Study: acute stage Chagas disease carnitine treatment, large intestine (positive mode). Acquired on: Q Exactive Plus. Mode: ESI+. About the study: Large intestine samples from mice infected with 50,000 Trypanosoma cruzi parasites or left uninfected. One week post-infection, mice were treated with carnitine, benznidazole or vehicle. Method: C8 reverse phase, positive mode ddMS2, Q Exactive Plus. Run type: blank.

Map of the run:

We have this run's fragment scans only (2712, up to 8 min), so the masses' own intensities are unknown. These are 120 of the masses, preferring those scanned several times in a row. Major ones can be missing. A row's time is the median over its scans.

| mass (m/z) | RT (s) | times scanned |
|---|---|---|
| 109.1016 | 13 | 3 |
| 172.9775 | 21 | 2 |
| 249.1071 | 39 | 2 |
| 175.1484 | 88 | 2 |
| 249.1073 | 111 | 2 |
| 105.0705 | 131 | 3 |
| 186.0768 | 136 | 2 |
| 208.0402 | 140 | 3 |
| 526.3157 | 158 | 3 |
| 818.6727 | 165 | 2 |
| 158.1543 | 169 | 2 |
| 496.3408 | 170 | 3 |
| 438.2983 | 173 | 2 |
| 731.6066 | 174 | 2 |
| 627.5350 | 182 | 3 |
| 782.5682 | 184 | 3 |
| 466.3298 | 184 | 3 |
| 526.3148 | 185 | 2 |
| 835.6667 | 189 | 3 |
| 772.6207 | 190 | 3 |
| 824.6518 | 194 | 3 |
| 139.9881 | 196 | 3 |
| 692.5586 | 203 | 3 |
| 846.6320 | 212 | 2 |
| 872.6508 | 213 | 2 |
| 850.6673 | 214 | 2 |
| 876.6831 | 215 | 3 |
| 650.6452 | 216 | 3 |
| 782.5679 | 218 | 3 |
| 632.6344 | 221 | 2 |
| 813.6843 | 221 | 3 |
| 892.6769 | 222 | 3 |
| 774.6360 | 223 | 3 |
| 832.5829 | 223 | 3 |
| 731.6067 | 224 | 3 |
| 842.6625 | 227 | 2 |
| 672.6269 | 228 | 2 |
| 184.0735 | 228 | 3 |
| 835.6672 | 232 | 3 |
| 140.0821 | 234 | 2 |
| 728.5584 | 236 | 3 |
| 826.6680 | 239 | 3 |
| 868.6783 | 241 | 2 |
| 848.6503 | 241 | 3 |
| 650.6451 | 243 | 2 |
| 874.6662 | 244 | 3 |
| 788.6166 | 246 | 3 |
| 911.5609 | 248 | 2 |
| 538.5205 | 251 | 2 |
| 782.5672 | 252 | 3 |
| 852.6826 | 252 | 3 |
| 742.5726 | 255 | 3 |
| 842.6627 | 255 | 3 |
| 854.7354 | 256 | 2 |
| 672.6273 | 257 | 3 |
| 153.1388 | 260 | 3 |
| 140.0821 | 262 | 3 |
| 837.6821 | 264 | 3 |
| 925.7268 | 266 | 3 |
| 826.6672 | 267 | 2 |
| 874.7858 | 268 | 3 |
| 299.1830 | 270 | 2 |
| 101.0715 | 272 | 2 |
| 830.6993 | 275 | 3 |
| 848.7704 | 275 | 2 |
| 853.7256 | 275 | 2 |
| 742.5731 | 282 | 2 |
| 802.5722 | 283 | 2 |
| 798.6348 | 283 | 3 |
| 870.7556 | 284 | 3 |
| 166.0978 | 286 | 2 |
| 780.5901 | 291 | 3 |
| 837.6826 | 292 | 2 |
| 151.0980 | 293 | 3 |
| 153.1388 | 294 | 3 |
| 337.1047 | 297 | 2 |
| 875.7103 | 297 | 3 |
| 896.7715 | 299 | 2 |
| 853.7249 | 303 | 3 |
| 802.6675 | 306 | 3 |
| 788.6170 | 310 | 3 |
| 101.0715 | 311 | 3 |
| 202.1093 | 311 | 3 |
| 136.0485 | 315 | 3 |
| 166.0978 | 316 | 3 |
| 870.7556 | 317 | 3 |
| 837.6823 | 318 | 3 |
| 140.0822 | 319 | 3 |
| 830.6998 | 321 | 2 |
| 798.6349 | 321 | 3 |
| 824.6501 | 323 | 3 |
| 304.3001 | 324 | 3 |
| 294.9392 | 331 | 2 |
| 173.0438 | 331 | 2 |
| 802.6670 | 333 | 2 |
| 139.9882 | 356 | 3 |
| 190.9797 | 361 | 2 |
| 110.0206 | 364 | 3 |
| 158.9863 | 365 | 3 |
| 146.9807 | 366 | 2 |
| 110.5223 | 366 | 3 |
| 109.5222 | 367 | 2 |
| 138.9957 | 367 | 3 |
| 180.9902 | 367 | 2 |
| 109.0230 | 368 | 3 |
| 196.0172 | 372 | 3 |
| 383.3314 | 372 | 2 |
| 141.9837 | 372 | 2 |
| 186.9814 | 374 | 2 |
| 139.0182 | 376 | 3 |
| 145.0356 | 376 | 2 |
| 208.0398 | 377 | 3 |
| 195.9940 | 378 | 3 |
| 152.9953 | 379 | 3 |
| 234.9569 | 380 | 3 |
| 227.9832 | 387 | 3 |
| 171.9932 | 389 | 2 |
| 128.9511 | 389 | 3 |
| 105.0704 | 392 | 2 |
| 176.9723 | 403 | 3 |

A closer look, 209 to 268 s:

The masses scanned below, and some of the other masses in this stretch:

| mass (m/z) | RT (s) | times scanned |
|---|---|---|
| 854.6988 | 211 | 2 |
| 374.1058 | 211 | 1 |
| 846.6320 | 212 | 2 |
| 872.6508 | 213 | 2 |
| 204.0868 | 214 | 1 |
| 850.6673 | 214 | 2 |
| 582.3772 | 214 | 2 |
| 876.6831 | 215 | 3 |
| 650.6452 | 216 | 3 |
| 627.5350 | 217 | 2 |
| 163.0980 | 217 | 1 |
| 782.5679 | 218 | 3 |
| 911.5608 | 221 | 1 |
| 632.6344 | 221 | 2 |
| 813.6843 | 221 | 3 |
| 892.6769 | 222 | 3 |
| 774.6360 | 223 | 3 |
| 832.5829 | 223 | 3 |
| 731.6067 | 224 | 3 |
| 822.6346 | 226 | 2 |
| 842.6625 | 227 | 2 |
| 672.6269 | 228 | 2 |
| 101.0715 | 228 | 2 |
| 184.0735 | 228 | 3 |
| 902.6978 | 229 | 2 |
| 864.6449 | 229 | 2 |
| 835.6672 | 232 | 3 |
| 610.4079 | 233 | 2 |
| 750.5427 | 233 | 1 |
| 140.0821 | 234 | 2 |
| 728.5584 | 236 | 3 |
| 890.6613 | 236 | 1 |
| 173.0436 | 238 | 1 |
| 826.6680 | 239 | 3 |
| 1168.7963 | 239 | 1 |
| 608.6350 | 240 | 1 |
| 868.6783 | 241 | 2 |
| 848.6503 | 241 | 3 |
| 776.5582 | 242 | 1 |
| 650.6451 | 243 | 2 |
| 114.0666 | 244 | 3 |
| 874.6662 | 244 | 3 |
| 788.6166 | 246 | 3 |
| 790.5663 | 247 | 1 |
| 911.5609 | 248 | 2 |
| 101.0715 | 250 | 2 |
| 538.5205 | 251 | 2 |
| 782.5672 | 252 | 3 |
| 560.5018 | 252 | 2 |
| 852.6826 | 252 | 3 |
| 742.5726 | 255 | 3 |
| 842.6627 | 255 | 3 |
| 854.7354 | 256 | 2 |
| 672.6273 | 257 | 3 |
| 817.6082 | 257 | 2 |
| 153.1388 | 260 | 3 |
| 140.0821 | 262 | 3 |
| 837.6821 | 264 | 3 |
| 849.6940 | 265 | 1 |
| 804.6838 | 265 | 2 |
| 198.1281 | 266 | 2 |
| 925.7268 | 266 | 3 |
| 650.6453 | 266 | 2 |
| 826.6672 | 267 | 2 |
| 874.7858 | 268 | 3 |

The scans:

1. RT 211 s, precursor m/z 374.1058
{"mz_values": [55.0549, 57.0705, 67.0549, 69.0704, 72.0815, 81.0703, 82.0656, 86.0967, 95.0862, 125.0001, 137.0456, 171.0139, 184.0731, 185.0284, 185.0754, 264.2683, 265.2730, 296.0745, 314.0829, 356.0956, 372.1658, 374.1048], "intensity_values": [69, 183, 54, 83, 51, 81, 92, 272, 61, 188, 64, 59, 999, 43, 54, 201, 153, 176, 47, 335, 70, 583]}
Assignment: Best formula C13H21NO10 as [M+Na]+; not identified further.
Peak formulas, by exact mass:
  374.1048: precursor
  356.0956: C13H19NNaO9+
  296.0745: C11H15NNaO7+
  137.0456: C4H9O5+
  95.0862: C7H11+
  86.0967: C5H12N+
  82.0656: C5H8N+
  81.0703: C6H9+
  72.0815: C4H10N+
  69.0704: C5H9+
  67.0549: C5H7+
  57.0705: C4H9+
  55.0549: C4H7+

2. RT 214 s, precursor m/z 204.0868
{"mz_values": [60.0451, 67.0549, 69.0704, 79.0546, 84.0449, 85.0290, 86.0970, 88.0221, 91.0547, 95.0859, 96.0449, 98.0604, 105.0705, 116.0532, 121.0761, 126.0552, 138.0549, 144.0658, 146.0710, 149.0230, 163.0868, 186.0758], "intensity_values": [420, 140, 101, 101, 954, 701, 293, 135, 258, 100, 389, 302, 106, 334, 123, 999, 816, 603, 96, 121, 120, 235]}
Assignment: Tentatively N-acetylglucosamine, CC(=O)NC1C(O)OC(CO)C(O)C1O (C8H15NO6, [M+H-H2O]+). Class: Organooxygen compounds.
Peak formulas, by exact mass:
  186.0758: C8H12NO4+
  144.0658: C6H10NO3+
  138.0549: C7H8NO2+
  126.0552: C6H8NO2+
  98.0604: C5H8NO+
  96.0449: C5H6NO+
  95.0859: C7H11+
  91.0547: C7H7+
  86.0970: C5H12N+
  85.0290: C4H5O2+
  84.0449: C4H6NO+
  79.0546: C6H7+
  69.0704: C5H9+
  67.0549: C5H7+
  60.0451: C2H6NO+
Structure candidates, most likely first:
  N-acetylglucosamine, CC(=O)NC1C(O)OC(CO)C(O)C1O as [M+H-H2O]+, p=0.55
  N-Acetyl-glucopyranosylamine, CC(=O)NC1OC(CO)C(O)C(O)C1O as [M+H-H2O]+, p=0.09
  CC1=NC2C(O1)OC(CO)C(O)C2O as [M+H]+, p=0.03
  none of these, p=0.33

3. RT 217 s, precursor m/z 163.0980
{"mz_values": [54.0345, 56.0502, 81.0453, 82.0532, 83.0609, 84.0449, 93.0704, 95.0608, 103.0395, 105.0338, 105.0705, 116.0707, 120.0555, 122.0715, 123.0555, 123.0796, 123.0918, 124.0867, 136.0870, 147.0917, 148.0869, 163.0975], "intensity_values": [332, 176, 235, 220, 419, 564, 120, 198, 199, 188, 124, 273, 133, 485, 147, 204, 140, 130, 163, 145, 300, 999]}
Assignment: Best ion formula, uncertain: C8H11N4+.
Peak formulas, by exact mass:
  163.0975: precursor
  136.0870: C7H10N3+
  124.0867: C6H10N3+
  123.0918: C7H11N2+
  123.0796: C6H9N3+•
  122.0715: C6H8N3+
  120.0555: C6H6N3+
  95.0608: C5H7N2+
  83.0609: C4H7N2+
  81.0453: C4H5N2+
  56.0502: C3H6N+
  54.0345: C3H4N+

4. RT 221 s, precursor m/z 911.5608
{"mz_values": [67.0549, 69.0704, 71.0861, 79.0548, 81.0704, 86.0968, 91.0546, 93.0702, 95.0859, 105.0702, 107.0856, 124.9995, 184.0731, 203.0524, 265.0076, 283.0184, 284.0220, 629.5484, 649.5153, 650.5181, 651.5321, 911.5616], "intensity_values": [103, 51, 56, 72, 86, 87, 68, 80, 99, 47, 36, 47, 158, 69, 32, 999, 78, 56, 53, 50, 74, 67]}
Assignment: Best ion formula, uncertain: C47H85NaO13P+.

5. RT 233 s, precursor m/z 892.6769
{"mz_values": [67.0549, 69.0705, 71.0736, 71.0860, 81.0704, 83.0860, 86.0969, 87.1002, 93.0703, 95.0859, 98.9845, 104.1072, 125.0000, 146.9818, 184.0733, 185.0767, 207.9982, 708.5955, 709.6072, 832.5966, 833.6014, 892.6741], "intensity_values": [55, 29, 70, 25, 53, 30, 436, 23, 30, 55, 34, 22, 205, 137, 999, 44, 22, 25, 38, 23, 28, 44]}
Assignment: Best ion formula, uncertain: C50H96NNaO8P+.
Peak formulas, by exact mass:
  892.6741: precursor
  146.9818: C2H5NaO4P+
  95.0859: C7H11+
  86.0969: C5H12N+
  81.0704: C6H9+
  67.0549: C5H7+

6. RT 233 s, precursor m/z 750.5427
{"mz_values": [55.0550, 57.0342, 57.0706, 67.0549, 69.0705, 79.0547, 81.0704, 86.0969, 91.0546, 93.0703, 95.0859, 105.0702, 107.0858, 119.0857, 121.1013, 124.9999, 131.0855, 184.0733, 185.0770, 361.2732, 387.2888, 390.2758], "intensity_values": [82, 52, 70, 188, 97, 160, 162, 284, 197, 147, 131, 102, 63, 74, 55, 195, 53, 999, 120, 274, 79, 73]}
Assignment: Best ion formula, uncertain: C41H78NNaO7P+. Class: Glycerophospholipids. Another ion of the same compound would help confirm this.
Peak formulas, by exact mass:
  390.2758: C18H42NNaO4P+
  387.2888: C23H40NaO3+
  361.2732: C21H38NaO3+
  131.0855: C10H11+
  119.0857: C9H11+
  107.0858: C8H11+
  105.0702: C8H9+
  95.0859: C7H11+
  93.0703: C7H9+
  91.0546: C7H7+
  86.0969: C5H12N+
  81.0704: C6H9+
  79.0547: C6H7+
  69.0705: C5H9+
  67.0549: C5H7+
  57.0706: C4H9+
  57.0342: C3H5O+
  55.0550: C4H7+

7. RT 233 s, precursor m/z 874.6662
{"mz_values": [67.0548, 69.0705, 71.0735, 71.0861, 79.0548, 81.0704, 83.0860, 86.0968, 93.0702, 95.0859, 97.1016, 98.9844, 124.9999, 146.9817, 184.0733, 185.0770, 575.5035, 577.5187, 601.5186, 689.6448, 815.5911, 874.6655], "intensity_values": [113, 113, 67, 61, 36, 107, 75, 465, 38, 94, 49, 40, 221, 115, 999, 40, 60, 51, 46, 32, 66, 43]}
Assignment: Small ions: 95.0859 C7H11+, 86.0968 C5H12N+, 83.0860 C6H11+, 81.0704 C6H9+, 71.0861 C5H11+, 69.0705 C5H9+, 67.0548 C5H7+.

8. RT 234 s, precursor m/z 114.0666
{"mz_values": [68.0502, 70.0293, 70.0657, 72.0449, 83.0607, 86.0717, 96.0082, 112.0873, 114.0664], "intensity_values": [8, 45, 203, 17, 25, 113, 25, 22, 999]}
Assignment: C4H8N3O+; most likely C4H7N3O as [M+H]+. No structure assigned.

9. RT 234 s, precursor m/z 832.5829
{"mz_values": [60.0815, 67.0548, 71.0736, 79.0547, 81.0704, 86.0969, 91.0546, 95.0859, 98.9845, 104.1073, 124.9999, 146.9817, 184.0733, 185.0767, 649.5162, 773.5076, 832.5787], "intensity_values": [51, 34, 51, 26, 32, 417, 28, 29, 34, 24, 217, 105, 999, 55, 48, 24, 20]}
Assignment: Best ion formula, uncertain: C46H84NNaO8P+. Class: Glycerophospholipids.
Peak formulas, by exact mass:
  832.5787: precursor
  146.9817: C2H5NaO4P+
  86.0969: C5H12N+
  60.0815: C3H10N+

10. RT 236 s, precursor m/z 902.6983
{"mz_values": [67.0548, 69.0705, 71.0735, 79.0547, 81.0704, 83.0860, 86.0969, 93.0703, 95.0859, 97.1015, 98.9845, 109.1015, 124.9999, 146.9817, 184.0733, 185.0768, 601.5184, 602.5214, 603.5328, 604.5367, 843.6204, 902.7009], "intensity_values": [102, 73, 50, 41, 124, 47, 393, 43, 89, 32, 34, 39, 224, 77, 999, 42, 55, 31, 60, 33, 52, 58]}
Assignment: C54H97NO7P+; most likely C54H96NO7P as [M+H]+. No structure assigned. This scan alone may not settle the call.
Peak formulas, by exact mass:
  601.5184: C39H69O4+
  184.0733: C5H15NO4P+
  124.9999: C2H6O4P+
  95.0859: C7H11+
  93.0703: C7H9+
  86.0969: C5H12N+
  83.0860: C6H11+
  81.0704: C6H9+
  79.0547: C6H7+
  69.0705: C5H9+
  67.0548: C5H7+

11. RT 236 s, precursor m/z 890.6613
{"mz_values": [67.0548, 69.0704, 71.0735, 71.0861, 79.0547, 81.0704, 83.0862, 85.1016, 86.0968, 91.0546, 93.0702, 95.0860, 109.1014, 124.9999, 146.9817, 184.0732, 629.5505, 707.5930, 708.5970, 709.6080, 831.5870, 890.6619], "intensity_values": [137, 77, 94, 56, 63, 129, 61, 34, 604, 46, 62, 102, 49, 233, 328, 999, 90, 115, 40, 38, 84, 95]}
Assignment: Ion formula C50H94NNaO8P+; adduct and structure open. Class: Glycerophospholipids. Another ion of the same compound would help confirm this.
Peak formulas, by exact mass:
  890.6619: precursor
  831.5870: C47H85NaO8P+
  146.9817: C2H5NaO4P+
  109.1014: C8H13+
  95.0860: C7H11+
  93.0702: C7H9+
  91.0546: C7H7+
  86.0968: C5H12N+
  83.0862: C6H11+
  81.0704: C6H9+
  79.0547: C6H7+
  71.0861: C5H11+
  69.0704: C5H9+
  67.0548: C5H7+

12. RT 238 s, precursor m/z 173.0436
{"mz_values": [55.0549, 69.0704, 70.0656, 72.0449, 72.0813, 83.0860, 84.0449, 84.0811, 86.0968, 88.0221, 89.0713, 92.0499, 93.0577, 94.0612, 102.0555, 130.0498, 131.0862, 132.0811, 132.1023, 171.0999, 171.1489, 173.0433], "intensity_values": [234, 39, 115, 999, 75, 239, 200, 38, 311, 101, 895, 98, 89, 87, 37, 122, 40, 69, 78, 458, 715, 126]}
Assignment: Best ion formula, uncertain: C6H6N4NaO+. Another ion of the same compound would help confirm this. Much of the strong signal is not assigned to this ion.

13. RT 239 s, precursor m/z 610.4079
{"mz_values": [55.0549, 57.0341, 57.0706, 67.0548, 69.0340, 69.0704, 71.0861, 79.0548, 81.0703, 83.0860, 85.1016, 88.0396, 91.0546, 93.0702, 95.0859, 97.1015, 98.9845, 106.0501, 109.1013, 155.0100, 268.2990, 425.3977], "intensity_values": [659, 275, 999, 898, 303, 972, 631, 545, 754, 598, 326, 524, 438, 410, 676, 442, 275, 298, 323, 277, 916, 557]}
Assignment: Probably LPS 24:0, C30H60NO9P, as [M+H]+.
Peak formulas, by exact mass:
  155.0100: C3H8O5P+
  109.1013: C8H13+
  106.0501: C3H8NO3+
  98.9845: H4O4P+
  97.1015: C7H13+
  95.0859: C7H11+
  93.0702: C7H9+
  91.0546: C7H7+
  88.0396: C3H6NO2+
  85.1016: C6H13+
  83.0860: C6H11+
  81.0703: C6H9+
  79.0548: C6H7+
  71.0861: C5H11+
  69.0704: C5H9+
  69.0340: C4H5O+
  67.0548: C5H7+
  57.0706: C4H9+
  57.0341: C3H5O+
  55.0549: C4H7+

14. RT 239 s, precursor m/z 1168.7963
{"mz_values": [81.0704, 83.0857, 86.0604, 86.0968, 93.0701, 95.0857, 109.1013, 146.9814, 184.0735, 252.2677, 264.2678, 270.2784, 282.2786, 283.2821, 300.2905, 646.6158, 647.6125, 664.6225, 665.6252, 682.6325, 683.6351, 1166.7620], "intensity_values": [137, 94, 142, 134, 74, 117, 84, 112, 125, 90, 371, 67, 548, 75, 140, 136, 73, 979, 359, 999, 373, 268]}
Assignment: Small ions: 109.1013 C8H13+, 95.0857 C7H11+, 93.0701 C7H9+, 86.0968 C5H12N+, 86.0604 C4H8NO+, 83.0857 C6H11+, 81.0704 C6H9+.

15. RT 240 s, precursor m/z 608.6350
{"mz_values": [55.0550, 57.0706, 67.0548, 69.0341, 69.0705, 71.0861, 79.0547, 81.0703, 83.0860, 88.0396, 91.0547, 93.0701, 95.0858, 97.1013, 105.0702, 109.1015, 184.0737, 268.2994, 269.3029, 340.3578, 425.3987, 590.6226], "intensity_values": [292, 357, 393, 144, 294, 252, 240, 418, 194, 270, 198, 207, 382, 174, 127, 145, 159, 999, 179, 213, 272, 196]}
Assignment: Best ion formula, uncertain: C40H82NO2+.
Peak formulas, by exact mass:
  340.3578: C22H46NO+
  109.1015: C8H13+
  105.0702: C8H9+
  97.1013: C7H13+
  95.0858: C7H11+
  93.0701: C7H9+
  91.0547: C7H7+
  88.0396: C3H6NO2+
  83.0860: C6H11+
  81.0703: C6H9+
  79.0547: C6H7+
  71.0861: C5H11+
  69.0705: C5H9+
  69.0341: C4H5O+
  67.0548: C5H7+
  57.0706: C4H9+
  55.0550: C4H7+

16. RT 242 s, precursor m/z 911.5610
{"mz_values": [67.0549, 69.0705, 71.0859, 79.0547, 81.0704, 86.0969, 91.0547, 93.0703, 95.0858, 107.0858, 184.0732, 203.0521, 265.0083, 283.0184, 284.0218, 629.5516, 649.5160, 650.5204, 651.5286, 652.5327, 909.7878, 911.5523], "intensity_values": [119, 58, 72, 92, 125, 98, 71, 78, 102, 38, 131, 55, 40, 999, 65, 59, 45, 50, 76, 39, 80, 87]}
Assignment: Best ion formula, uncertain: C47H85NaO13P+.

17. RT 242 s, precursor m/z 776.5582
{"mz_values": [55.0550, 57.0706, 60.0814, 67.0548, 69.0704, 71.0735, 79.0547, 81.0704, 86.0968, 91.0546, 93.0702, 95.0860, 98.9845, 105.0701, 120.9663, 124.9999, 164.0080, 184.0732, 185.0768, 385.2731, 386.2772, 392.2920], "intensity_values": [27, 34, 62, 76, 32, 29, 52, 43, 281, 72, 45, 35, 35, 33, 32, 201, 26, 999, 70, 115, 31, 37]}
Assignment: Best ion formula, uncertain: C45H79NO7P+. Class: Glycerophospholipids.
Peak formulas, by exact mass:
  385.2731: C18H42O6P+
  184.0732: C5H15NO4P+
  124.9999: C2H6O4P+
  93.0702: C7H9+
  91.0546: C7H7+
  86.0968: C5H12N+
  81.0704: C6H9+
  79.0547: C6H7+
  67.0548: C5H7+
  60.0814: C3H10N+

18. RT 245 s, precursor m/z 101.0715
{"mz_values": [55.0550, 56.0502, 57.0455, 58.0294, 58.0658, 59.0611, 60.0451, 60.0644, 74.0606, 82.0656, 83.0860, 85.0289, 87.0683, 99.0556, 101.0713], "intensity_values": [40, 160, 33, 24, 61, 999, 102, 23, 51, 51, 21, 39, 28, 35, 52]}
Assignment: C4H9N2O+; most likely C4H8N2O as [M+H]+. No structure assigned.
Peak formulas, by exact mass:
  101.0713: precursor
  74.0606: C3H8NO+
  60.0451: C2H6NO+
  59.0611: C2H7N2+
  58.0658: C3H8N+
  56.0502: C3H6N+

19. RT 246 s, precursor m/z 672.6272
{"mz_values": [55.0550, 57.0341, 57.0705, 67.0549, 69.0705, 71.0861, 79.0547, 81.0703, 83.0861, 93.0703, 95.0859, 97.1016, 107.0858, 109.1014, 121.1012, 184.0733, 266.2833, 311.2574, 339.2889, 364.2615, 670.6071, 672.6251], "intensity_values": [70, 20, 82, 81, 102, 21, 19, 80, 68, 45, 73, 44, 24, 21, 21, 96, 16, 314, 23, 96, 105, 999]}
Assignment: Small ions: 109.1014 C8H13+, 107.0858 C8H11+, 97.1016 C7H13+, 95.0859 C7H11+, 93.0703 C7H9+, 83.0861 C6H11+, 81.0703 C6H9+, 79.0547 C6H7+, 71.0861 C5H11+, 69.0705 C5H9+, 67.0549 C5H7+, 57.0705 C4H9+, 57.0341 C3H5O+.

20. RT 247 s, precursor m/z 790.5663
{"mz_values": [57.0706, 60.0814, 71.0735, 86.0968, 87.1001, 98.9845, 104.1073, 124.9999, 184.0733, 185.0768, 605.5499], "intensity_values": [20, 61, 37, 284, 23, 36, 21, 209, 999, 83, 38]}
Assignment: Small ions: 86.0968 C5H12N+, 60.0814 C3H10N+.

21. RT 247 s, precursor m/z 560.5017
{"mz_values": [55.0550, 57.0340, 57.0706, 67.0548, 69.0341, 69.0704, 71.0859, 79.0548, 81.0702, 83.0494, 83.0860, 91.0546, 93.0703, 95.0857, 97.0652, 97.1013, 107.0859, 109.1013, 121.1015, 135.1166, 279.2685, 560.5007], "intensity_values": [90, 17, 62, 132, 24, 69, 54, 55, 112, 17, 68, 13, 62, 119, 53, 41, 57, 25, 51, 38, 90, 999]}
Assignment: C34H67NNaO3+; most likely C34H67NO3 as [M+Na]+. No structure assigned.
Peak formulas, by exact mass:
  560.5007: precursor
  279.2685: C19H35O+
  135.1166: C10H15+
  109.1013: C8H13+
  107.0859: C8H11+
  97.1013: C7H13+
  97.0652: C6H9O+
  95.0857: C7H11+
  93.0703: C7H9+
  91.0546: C7H7+
  83.0860: C6H11+
  83.0494: C5H7O+
  81.0702: C6H9+
  79.0548: C6H7+
  71.0859: C5H11+
  69.0704: C5H9+
  69.0341: C4H5O+
  67.0548: C5H7+
  57.0706: C4H9+
  57.0340: C3H5O+
  55.0550: C4H7+

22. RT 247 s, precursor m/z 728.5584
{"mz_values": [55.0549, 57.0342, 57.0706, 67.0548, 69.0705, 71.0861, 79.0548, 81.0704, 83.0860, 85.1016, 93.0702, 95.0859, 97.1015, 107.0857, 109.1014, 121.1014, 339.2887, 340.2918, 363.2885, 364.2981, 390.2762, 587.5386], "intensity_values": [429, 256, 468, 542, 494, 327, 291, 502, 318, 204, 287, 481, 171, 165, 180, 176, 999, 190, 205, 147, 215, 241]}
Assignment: Ion formula C41H79NO7P+; adduct and structure open. Class: Glycerophospholipids.
Peak formulas, by exact mass:
  390.2762: C24H38O4+•
  364.2981: C19H43NO3P+
  109.1014: C8H13+
  107.0857: C8H11+
  97.1015: C7H13+
  95.0859: C7H11+
  93.0702: C7H9+
  85.1016: C6H13+
  83.0860: C6H11+
  81.0704: C6H9+
  79.0548: C6H7+
  71.0861: C5H11+
  69.0705: C5H9+
  67.0548: C5H7+
  57.0706: C4H9+
  57.0342: C3H5O+
  55.0549: C4H7+

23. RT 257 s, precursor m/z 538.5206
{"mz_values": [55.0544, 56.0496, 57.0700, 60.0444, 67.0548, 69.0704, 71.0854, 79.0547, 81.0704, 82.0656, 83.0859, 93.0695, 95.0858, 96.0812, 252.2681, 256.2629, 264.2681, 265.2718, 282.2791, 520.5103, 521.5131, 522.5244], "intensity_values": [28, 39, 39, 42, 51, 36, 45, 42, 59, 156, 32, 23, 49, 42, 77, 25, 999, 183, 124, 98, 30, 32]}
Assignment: Elutes with scan 21, and the two masses fit one molecule, C34H67NO3, as [M+Na]+ there and [M+H]+ here. Cer 18:1;O2/16:0, C34H67NO3, [M+H]+; ceramide by its class-specific fragments.
Peak formulas, by exact mass:
  520.5103: C34H66NO2+
  282.2791: C18H36NO+
  96.0812: C6H10N+
  95.0858: C7H11+
  82.0656: C5H8N+
  81.0704: C6H9+
  79.0547: C6H7+
  71.0854: C5H11+
  67.0548: C5H7+
  60.0444: C2H6NO+

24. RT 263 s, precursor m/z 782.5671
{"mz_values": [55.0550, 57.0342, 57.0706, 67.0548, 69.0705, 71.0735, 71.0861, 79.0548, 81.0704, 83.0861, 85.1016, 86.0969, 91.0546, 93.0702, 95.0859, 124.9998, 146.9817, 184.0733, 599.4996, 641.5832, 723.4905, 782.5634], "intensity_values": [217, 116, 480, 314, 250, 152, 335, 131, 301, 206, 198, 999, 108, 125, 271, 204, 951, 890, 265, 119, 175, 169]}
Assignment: C42H82NNaO8P+; most likely C42H82NO8P as [M+Na]+. No structure assigned. Class: Glycerophospholipids.
Peak formulas, by exact mass:
  782.5634: precursor
  146.9817: C2H5NaO4P+
  95.0859: C7H11+
  93.0702: C7H9+
  91.0546: C7H7+
  86.0969: C5H12N+
  85.1016: C6H13+
  83.0861: C6H11+
  81.0704: C6H9+
  79.0548: C6H7+
  71.0861: C5H11+
  69.0705: C5H9+
  67.0548: C5H7+
  57.0706: C4H9+
  57.0342: C3H5O+
  55.0550: C4H7+

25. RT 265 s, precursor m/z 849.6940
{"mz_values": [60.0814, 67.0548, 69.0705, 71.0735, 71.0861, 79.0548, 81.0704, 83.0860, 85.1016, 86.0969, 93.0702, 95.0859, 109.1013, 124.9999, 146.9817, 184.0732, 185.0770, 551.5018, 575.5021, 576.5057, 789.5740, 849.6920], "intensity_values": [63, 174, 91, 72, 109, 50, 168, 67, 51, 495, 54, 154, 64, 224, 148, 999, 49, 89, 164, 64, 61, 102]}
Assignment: Small ions: 109.1013 C8H13+, 95.0859 C7H11+, 93.0702 C7H9+, 86.0969 C5H12N+, 85.1016 C6H13+, 83.0860 C6H11+, 81.0704 C6H9+, 71.0861 C5H11+, 69.0705 C5H9+, 67.0548 C5H7+, 60.0814 C3H10N+.

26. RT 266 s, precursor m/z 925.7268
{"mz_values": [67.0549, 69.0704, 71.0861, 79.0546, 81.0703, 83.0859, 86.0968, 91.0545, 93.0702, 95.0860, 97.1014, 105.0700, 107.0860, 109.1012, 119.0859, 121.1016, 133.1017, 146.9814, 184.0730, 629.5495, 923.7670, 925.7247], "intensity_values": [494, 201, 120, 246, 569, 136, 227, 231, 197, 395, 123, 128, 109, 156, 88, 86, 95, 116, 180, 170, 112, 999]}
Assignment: Small ions: 133.1017 C10H13+, 119.0859 C9H11+, 109.1012 C8H13+, 107.0860 C8H11+, 105.0700 C8H9+, 97.1014 C7H13+, 95.0860 C7H11+, 93.0702 C7H9+, 91.0545 C7H7+, 86.0968 C5H12N+, 83.0859 C6H11+, 81.0703 C6H9+, 79.0546 C6H7+, 71.0861 C5H11+, 69.0704 C5H9+, 67.0549 C5H7+. Often a marker: 91.0545 (benzyl or tropylium); isomers are possible.

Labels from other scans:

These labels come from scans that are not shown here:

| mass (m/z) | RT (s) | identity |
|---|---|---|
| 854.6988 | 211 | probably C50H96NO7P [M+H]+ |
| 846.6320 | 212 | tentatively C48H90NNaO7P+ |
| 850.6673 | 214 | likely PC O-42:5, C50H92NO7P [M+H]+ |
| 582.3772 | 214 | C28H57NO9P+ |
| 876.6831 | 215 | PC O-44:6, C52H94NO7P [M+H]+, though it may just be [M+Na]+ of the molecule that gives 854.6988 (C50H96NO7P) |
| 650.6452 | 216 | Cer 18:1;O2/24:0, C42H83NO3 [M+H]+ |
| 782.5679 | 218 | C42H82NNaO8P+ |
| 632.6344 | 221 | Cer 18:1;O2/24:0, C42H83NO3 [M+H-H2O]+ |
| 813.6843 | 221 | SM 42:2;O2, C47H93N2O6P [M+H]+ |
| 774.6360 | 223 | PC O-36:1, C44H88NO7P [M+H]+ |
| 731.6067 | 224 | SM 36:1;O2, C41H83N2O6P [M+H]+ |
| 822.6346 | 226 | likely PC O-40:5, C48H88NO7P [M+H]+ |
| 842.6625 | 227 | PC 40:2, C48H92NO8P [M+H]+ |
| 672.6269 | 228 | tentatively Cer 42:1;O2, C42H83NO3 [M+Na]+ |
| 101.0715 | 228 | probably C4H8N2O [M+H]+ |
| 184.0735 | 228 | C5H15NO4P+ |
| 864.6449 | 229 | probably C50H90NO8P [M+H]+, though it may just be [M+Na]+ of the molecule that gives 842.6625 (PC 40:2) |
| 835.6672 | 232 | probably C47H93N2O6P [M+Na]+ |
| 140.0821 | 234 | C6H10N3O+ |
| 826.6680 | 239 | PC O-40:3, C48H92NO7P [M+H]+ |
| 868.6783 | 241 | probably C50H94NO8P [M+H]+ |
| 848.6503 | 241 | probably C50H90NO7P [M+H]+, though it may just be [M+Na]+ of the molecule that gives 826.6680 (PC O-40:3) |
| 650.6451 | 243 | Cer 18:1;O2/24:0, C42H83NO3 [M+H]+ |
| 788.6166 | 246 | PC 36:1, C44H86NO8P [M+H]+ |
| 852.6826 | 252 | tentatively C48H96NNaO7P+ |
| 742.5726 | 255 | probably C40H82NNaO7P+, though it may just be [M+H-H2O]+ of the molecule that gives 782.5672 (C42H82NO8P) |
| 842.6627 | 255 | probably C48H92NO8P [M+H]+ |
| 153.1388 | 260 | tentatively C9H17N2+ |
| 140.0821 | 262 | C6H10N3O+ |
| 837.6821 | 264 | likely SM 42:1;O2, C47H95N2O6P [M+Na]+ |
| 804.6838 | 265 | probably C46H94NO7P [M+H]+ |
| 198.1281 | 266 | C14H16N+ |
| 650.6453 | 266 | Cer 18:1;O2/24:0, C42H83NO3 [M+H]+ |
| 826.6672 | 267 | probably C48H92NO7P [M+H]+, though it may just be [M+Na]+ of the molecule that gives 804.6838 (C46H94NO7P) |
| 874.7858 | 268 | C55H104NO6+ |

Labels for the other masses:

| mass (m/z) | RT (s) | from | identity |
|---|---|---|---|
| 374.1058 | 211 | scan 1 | probably C13H21NO10 [M+Na]+ |
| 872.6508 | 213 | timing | probably [M+Na]+ of the molecule that gives 850.6673 (likely PC O-42:5) |
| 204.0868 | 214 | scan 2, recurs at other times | tentatively N-acetylglucosamine, C8H15NO6 [M+H-H2O]+ (perhaps background, or a peak's tail) |
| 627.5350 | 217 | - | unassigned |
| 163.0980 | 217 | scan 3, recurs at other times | tentatively C8H11N4+ (perhaps background, or a peak's tail) |
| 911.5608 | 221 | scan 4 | tentatively C47H85NaO13P+ |
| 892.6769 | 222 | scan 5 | tentatively C50H96NNaO8P+ |
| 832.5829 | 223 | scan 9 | tentatively C46H84NNaO8P+ |
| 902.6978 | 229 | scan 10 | probably C54H96NO7P [M+H]+ |
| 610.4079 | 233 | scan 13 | likely LPS 24:0, C30H60NO9P [M+H]+ |
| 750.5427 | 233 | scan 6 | tentatively C41H78NNaO7P+ |
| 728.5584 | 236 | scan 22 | C41H79NO7P+ |
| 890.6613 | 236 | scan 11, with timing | probably [M+Na]+ of the molecule that gives 868.6783 (C50H94NO8P) |
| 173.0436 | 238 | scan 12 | tentatively C6H6N4NaO+ (the spectrum may be mixed) |
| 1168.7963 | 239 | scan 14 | unassigned |
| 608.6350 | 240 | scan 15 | tentatively C40H82NO2+ |
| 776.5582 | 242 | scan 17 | tentatively C45H79NO7P+ |
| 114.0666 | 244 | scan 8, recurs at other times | probably C4H7N3O [M+H]+ (perhaps background, or a peak's tail) |
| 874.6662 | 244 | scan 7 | unassigned |
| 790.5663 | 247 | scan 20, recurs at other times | unassigned (perhaps background, or a peak's tail) |
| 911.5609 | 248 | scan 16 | tentatively C47H85NaO13P+ |
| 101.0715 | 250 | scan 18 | probably C4H8N2O [M+H]+ |
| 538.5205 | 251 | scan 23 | Cer 18:1;O2/16:0, C34H67NO3 [M+H]+ |
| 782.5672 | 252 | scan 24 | probably C42H82NO8P [M+Na]+ |
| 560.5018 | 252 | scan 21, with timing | probably [M+Na]+ of the molecule that gives 538.5205 (Cer 18:1;O2/16:0) |
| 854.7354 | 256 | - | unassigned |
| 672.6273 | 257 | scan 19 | unassigned |
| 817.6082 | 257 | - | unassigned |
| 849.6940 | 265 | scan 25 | unassigned |
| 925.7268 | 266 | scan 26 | unassigned |

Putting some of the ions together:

- At 214 s, 2 masses probably come from one molecule, likely PC O-42:5 (C50H92NO7P): 850.6673 [M+H]+ and 872.6508 [M+Na]+.
- At 241 s, 2 masses probably come from one molecule, C50H94NO8P: 868.6783 [M+H]+ and 890.6613 [M+Na]+.
- At 251 s, 2 masses probably come from one molecule, Cer 18:1;O2/16:0 (C34H67NO3): 538.5205 [M+H]+ and 560.5018 [M+Na]+.